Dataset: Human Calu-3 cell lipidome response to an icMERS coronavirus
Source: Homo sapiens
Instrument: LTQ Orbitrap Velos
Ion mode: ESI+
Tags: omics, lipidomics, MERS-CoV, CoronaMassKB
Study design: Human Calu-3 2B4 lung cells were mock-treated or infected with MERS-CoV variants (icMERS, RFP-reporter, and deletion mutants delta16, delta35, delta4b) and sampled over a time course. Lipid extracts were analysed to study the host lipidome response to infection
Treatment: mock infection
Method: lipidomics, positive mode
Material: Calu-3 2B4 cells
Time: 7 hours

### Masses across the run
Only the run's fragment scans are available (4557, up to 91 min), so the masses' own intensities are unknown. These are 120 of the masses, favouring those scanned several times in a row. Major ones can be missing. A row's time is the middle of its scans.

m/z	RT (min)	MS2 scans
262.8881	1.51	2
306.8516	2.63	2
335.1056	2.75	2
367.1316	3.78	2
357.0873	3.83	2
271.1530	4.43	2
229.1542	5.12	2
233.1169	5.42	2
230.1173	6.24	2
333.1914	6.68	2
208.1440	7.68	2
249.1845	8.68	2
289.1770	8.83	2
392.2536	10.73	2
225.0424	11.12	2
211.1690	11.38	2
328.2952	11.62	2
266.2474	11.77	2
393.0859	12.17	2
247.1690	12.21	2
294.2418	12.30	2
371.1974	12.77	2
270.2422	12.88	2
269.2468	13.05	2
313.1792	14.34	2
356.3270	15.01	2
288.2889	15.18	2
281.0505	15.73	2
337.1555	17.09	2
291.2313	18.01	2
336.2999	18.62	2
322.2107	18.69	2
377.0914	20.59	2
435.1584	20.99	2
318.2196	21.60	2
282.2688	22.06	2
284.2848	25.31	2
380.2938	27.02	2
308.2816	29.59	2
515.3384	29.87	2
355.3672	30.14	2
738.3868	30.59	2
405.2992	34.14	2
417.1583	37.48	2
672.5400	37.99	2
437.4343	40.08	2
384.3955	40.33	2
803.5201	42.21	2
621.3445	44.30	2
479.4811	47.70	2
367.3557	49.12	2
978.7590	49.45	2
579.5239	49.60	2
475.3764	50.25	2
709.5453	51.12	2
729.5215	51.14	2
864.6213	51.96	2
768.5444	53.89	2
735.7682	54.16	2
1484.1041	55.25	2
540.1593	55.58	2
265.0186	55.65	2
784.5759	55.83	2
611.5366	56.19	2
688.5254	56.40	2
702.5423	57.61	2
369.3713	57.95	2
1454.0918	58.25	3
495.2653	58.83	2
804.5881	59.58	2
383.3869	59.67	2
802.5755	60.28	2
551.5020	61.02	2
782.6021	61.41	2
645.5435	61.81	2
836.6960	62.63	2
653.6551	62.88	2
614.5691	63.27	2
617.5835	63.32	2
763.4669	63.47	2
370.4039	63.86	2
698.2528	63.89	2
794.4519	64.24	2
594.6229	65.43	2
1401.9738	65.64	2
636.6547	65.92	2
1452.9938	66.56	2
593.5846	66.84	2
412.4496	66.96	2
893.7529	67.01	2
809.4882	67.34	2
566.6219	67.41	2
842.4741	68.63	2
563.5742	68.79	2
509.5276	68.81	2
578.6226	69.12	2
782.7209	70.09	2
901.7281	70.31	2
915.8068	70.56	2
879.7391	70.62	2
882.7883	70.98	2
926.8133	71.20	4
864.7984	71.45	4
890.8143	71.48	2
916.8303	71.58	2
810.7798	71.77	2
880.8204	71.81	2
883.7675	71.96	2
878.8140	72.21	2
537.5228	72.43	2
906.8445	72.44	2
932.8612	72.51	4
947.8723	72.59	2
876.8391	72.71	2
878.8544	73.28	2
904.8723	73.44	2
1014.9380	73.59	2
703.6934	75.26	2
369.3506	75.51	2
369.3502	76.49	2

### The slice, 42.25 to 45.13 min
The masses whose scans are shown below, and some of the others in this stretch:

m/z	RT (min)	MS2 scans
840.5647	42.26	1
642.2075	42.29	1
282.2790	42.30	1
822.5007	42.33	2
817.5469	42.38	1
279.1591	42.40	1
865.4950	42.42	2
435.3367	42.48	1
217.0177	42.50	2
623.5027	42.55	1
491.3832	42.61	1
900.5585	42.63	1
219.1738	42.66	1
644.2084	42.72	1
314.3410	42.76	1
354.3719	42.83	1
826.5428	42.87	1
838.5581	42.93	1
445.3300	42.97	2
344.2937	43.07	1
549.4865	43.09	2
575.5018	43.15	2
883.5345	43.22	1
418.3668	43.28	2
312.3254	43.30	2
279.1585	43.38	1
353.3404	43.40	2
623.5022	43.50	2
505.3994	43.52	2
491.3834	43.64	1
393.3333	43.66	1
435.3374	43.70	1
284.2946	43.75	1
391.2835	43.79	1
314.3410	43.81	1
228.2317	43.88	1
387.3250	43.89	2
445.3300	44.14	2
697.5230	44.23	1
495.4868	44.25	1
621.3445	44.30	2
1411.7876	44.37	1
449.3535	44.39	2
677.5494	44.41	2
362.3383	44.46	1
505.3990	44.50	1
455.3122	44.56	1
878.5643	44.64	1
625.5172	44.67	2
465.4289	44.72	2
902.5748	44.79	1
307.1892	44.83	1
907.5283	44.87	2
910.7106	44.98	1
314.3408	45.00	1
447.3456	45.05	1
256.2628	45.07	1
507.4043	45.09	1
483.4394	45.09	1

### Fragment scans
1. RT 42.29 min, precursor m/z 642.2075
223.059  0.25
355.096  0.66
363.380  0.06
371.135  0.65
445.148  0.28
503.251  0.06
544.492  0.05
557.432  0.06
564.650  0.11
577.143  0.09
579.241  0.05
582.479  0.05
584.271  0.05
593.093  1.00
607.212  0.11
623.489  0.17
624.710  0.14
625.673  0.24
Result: Reads as siloxane background ion. A better scan would help confirm this.

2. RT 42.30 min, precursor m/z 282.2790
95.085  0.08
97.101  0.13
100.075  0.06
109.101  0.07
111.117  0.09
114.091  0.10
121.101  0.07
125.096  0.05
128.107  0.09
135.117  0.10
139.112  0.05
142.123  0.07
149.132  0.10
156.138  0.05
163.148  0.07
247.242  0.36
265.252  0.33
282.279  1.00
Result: A weak lead: FA 18:1 amide, C18H35NO, [M+H]+.
Peak assignments:
95.085 C7H11+ (C11H25NO lost)
97.101 C7H13+ (C11H23NO lost)
100.075 C5H10NO+ (C13H26 lost)
109.101 C8H13+ (C10H23NO lost)
111.117 C8H15+ (C10H21NO lost)
114.091 C6H12NO+ (C12H24 lost)
121.101 C9H13+
125.096 C8H13O+ (C10H23N lost)
128.107 C7H14NO+ (C11H22 lost)
135.117 C10H15+
139.112 C9H15O+ (C9H21N lost)
142.123 C8H16NO+ (C10H20 lost)
149.132 C11H17+
156.138 C9H18NO+ (C9H18 lost)
247.242 C18H31+ (H2O + NH3 lost)
265.252 C18H33O+ (NH3 lost)
282.279 C18H36NO+ (precursor)

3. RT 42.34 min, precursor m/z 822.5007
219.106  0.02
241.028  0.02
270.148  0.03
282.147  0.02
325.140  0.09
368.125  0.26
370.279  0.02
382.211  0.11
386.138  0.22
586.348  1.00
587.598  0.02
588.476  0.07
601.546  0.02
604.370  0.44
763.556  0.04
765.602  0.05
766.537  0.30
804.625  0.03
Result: C48H69N3NaO7+; most likely C48H69N3O7 as [M+Na]+. No structure assigned. A better scan would help confirm this.
Structure candidates for C48H69N3O7 [M+Na]+, most likely first:
CC(C)(C)c1cc(Cn2c(=O)n(Cc3cc(C(C)(C)C)c(O)c(C(C)(C)C)c3)c(=O)n(Cc3cc(C(C)(C)C)c(O)c(C(C)(C)CO)c3)c2=O)cc(C(C)(C)C)c1O (in silico): 0.05
CC(C)(C)c1cc(Cn2c(=O)n(Cc3cc(C(C)(C)C)c(O)c(C(C)(C)C)c3)c(=O)n(C(O)c3cc(C(C)(C)C)c(O)c(C(C)(C)C)c3)c2=O)cc(C(C)(C)C)c1O (in silico): 0.03
CC(C)(C)c1cc(Cn2c(=O)n(Cc3cc(C(C)(C)C)c(O)c(C(C)(C)C)c3)c(=O)n(Cc3cc(C(C)(C)C)c(O)c(C(C)(C)C)c3O)c2=O)cc(C(C)(C)C)c1O (in silico): 0.03
other: 0.89
Peak assignments:
382.211 C22H28N3O3+
386.138 C24H20NO4+
604.370 C34H51N3NaO5+

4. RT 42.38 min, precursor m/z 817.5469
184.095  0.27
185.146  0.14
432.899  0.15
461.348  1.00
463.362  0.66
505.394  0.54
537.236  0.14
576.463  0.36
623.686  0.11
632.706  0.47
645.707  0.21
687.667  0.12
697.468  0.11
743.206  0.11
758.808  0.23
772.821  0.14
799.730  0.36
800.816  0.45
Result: Appears at about the same time as scan 3, and the two masses fit one molecule, C48H69N3O7, as [M+Na]+ there and [M+NH4]+ here. The ion is then C48H73N4O7+.
Peak assignments:
184.095 C7H12N4O2+•
505.394 C25H53N4O6+
576.463 C35H62NO5+
697.468 C43H61N4O4+ (C5H12O3 lost)

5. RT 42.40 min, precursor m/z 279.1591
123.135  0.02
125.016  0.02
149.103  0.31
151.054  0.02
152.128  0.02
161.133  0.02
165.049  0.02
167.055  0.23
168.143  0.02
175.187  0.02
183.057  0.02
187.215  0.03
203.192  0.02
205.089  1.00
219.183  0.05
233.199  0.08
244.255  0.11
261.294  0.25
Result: Best ion formula, uncertain: C16H23O4+. A better scan would help confirm this. Some main peaks are unassigned, so the spectrum may be mixed.

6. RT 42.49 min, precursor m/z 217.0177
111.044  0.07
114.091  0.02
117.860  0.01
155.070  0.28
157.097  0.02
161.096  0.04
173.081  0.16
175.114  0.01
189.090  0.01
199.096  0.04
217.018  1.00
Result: By mass alone: 111.044 C6H7O2+. No formula scored well. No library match.

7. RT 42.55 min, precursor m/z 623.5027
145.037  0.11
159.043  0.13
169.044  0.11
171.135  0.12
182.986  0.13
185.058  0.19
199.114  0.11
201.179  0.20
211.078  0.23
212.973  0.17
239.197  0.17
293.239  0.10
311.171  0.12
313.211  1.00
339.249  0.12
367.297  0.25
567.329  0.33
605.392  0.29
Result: The ion is C41H67O4+. A better scan would help confirm this. Some main peaks are unassigned, so the spectrum may be mixed.

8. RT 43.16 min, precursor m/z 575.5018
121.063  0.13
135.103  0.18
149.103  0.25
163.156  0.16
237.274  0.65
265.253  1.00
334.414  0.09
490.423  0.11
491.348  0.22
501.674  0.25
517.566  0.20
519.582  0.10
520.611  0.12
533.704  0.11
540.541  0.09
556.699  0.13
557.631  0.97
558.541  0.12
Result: Best ion formula, uncertain: C37H67O4+.

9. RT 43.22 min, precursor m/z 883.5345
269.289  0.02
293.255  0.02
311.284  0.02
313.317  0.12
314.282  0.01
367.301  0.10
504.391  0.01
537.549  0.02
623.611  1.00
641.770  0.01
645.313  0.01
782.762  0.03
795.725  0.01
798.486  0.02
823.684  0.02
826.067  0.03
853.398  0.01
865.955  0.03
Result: A weak lead: PI 38:6, C47H79O13P, [M+H]+. A better scan would help confirm this.

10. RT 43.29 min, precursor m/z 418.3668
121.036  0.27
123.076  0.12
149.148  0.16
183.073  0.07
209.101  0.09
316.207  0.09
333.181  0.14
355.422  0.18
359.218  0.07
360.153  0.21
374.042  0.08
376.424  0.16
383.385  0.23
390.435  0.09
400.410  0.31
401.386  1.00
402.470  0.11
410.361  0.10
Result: Best ion formula, uncertain: C27H48NO2+.

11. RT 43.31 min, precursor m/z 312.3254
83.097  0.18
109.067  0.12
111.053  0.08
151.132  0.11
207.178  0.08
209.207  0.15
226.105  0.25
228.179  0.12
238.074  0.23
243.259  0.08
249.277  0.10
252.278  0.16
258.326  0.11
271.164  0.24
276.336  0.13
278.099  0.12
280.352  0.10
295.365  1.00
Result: Best ion formula, uncertain: C20H42NO+. A better scan would help confirm this. Some main peaks are unassigned, so the spectrum may be mixed.

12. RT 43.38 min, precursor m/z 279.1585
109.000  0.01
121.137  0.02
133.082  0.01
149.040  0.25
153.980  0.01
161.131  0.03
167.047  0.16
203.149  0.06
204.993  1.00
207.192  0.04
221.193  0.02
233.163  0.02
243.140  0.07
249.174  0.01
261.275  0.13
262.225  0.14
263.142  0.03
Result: Best ion formula, uncertain: C16H23O4+. A better scan would help confirm this. Some main peaks are unassigned, so the spectrum may be mixed.

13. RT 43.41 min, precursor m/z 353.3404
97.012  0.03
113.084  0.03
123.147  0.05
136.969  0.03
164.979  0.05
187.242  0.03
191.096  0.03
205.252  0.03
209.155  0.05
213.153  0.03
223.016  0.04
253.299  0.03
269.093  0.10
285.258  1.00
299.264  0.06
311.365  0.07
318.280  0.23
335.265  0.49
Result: Best ion formula, uncertain: C23H45O2+. A better scan would help confirm this. Some main peaks are unassigned, so the spectrum may be mixed.

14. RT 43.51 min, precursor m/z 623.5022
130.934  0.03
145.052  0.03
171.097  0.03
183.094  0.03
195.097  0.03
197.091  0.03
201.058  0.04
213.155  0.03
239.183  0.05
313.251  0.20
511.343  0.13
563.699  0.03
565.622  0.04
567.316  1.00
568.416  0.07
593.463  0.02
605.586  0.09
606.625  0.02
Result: Best ion formula, uncertain: C41H67O4+. Some main peaks are unassigned, so the spectrum may be mixed.

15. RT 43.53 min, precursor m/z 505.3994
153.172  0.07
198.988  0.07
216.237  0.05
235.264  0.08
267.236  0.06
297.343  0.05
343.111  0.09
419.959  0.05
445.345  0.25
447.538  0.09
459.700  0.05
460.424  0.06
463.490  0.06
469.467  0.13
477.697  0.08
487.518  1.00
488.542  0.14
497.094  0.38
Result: Best ion formula, uncertain: C30H53N2O4+. A better scan would help confirm this.

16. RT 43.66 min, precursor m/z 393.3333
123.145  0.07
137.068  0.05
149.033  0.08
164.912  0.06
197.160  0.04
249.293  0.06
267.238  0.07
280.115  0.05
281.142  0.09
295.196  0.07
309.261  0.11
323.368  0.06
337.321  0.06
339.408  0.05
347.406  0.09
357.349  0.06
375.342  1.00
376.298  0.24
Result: Best ion formula, uncertain: C25H45O3+. A better scan would help confirm this. Some main peaks are unassigned, so the spectrum may be mixed.

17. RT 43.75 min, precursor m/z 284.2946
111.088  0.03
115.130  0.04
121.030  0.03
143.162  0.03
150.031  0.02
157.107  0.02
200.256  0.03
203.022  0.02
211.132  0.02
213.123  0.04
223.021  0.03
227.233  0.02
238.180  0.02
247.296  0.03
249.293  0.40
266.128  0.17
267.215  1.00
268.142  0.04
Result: Best ion formula, uncertain: C18H38NO+. Some main peaks are unassigned, so the spectrum may be mixed.

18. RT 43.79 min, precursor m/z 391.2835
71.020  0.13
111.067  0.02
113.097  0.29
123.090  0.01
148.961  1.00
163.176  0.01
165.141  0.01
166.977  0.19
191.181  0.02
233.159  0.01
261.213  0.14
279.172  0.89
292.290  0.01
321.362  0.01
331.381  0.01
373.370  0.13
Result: Best ion formula, uncertain: C24H39O4+. A better scan would help confirm this. Some main peaks are unassigned, so the spectrum may be mixed.

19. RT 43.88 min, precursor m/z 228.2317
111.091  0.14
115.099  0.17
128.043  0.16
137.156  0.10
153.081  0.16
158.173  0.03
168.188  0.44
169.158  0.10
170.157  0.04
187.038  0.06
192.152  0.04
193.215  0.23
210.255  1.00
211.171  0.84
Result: Best ion formula, uncertain: C14H30NO+. A better scan would help confirm this. Some main peaks are unassigned, so the spectrum may be mixed.

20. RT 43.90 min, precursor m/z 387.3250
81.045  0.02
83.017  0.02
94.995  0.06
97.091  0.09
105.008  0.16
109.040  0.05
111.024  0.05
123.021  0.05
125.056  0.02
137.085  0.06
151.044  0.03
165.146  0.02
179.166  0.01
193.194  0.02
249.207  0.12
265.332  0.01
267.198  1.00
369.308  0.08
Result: The ion is C26H43O2+. A better scan would help confirm this. Some main peaks are unassigned, so the spectrum may be mixed.

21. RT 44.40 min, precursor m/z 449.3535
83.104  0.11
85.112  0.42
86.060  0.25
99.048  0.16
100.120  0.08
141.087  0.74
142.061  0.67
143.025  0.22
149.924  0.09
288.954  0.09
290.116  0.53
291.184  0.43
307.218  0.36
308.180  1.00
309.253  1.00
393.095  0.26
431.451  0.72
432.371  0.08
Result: By mass alone: 142.061 C5H8N3O2+, 86.060 C4H8NO+. No formula scored well. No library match.

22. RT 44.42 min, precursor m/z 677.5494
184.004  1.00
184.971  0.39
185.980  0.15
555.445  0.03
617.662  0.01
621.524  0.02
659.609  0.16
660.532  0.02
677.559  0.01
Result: Reads as inorganic or metal-containing ion. A better scan would help confirm this.

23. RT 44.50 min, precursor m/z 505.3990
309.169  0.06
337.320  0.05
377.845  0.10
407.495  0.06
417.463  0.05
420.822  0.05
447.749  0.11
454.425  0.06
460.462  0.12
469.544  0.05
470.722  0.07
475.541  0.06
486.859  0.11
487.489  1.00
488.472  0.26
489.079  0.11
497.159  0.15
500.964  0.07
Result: Best ion formula, uncertain: C30H53N2O4+. A better scan would help confirm this.

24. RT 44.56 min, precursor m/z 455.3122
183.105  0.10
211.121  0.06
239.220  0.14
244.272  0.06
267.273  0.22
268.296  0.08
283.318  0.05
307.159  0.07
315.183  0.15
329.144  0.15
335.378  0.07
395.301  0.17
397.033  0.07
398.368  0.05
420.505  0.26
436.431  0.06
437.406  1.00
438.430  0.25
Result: Best ion formula, uncertain: C27H44NaO4+. Another ion of the same compound would help confirm this.

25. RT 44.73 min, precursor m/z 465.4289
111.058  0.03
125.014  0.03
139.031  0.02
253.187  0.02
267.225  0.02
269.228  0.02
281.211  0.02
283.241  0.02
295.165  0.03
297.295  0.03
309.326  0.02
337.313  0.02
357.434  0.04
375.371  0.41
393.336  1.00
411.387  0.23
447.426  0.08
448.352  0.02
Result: Best ion formula, uncertain: C30H57O3+. Another ion of the same compound would help confirm this.
Peak assignments:
393.336 C25H45O3+ (C5H12 lost)

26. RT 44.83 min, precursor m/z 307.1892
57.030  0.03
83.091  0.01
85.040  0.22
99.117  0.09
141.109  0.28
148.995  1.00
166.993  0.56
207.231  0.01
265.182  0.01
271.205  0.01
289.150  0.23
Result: The ion is C18H27O4+. A better scan would help confirm this. Some main peaks are unassigned, so the spectrum may be mixed.

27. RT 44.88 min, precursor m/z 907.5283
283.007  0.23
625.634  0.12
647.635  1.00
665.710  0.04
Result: The ion is C47H81NaO13P+. A better scan would help confirm this. Some main peaks are unassigned, so the spectrum may be mixed.

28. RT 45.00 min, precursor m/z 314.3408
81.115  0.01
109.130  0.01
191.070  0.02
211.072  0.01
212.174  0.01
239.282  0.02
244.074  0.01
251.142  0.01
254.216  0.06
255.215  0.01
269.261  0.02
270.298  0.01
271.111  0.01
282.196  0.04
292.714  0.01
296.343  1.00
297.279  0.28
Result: Best ion formula, uncertain: C20H44NO+. A better scan would help confirm this. Some main peaks are unassigned, so the spectrum may be mixed.

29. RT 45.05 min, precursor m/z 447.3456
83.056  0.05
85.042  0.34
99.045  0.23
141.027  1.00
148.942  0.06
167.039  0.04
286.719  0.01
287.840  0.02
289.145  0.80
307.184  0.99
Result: C28H47O4+; most likely C28H46O4 as [M+H]+. No structure assigned. Some main peaks are unassigned, so the spectrum may be mixed.

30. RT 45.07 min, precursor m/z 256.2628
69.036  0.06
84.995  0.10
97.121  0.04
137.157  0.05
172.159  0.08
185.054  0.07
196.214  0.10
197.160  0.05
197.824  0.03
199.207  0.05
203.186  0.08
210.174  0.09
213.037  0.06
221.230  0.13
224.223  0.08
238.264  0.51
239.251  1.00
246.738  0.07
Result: Best ion formula, uncertain: C16H34NO+. Some main peaks are unassigned, so the spectrum may be mixed.

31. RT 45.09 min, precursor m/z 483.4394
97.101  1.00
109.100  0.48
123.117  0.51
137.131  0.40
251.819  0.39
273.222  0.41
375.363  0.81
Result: Best ion formula, uncertain: C30H59O4+.

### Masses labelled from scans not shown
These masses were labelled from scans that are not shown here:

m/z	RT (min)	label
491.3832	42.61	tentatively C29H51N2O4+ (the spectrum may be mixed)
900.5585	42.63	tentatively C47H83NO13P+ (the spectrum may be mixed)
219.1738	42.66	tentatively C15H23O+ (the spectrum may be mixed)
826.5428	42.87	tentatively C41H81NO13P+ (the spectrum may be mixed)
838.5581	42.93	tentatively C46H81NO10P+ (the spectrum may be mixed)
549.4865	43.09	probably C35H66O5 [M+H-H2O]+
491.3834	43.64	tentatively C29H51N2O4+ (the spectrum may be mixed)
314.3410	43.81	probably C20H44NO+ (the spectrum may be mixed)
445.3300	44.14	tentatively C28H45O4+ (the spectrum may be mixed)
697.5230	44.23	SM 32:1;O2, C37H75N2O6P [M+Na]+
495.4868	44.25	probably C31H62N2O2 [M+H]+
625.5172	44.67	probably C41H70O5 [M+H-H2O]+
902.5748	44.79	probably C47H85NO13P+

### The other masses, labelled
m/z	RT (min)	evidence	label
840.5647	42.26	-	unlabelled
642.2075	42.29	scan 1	probably a siloxane background ion
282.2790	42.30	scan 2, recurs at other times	tentatively FA 18:1 amide, C18H35NO [M+H]+, usually a lab contaminant (perhaps background, or a peak's tail)
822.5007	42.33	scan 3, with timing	probably [M+Na]+ of the molecule that gives 817.5469 (C48H69N3O7)
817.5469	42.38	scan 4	probably C48H69N3O7 [M+NH4]+
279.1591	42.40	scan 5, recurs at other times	tentatively C16H23O4+ (the spectrum may be mixed) (perhaps background, or a peak's tail)
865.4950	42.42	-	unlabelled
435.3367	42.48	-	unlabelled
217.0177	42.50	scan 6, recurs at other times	unlabelled (perhaps background, or a peak's tail)
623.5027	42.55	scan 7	probably C41H67O4+ (the spectrum may be mixed)
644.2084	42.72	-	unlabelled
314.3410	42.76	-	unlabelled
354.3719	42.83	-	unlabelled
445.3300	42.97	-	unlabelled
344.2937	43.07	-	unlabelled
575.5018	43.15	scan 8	tentatively C37H67O4+
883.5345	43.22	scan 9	tentatively PI 38:6, C47H79O13P [M+H]+
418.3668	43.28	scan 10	tentatively C27H48NO2+
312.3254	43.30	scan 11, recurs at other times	tentatively C20H42NO+ (the spectrum may be mixed) (perhaps background, or a peak's tail)
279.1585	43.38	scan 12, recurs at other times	tentatively C16H23O4+ (the spectrum may be mixed) (perhaps background, or a peak's tail)
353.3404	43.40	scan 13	tentatively C23H45O2+ (the spectrum may be mixed)
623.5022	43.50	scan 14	tentatively C41H67O4+ (the spectrum may be mixed)
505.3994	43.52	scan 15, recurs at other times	tentatively C30H53N2O4+ (perhaps background, or a peak's tail)
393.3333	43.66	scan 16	tentatively C25H45O3+ (the spectrum may be mixed)
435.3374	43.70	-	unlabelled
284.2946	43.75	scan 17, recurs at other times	tentatively C18H38NO+ (the spectrum may be mixed) (perhaps background, or a peak's tail)
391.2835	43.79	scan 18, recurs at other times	tentatively C24H39O4+ (the spectrum may be mixed) (perhaps background, or a peak's tail)
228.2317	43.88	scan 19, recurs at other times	tentatively C14H30NO+ (the spectrum may be mixed) (perhaps background, or a peak's tail)
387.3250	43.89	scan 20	probably C26H43O2+ (the spectrum may be mixed)
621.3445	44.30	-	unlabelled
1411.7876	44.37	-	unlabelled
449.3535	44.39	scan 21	unlabelled
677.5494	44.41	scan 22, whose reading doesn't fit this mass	unlabelled
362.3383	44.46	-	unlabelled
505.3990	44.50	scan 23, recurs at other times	tentatively C30H53N2O4+ (perhaps background, or a peak's tail)
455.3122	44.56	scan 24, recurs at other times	tentatively C27H44NaO4+ (perhaps background, or a peak's tail)
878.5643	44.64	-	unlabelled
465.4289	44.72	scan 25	tentatively C30H57O3+
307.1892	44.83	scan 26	probably C18H27O4+ (the spectrum may be mixed)
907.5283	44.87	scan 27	probably C47H81NaO13P+ (the spectrum may be mixed)
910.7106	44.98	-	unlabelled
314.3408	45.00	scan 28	tentatively C20H44NO+ (the spectrum may be mixed)
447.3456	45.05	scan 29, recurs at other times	probably C28H46O4 [M+H]+ (the spectrum may be mixed) (perhaps background, or a peak's tail)
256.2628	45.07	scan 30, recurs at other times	tentatively C16H34NO+ (the spectrum may be mixed) (perhaps background, or a peak's tail)
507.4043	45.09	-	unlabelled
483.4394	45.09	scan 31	tentatively C30H59O4+

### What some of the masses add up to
- At 42.38 min, 2 masses probably come from one molecule, C48H69N3O7: 817.5469 [M+NH4]+ and 822.5007 [M+Na]+.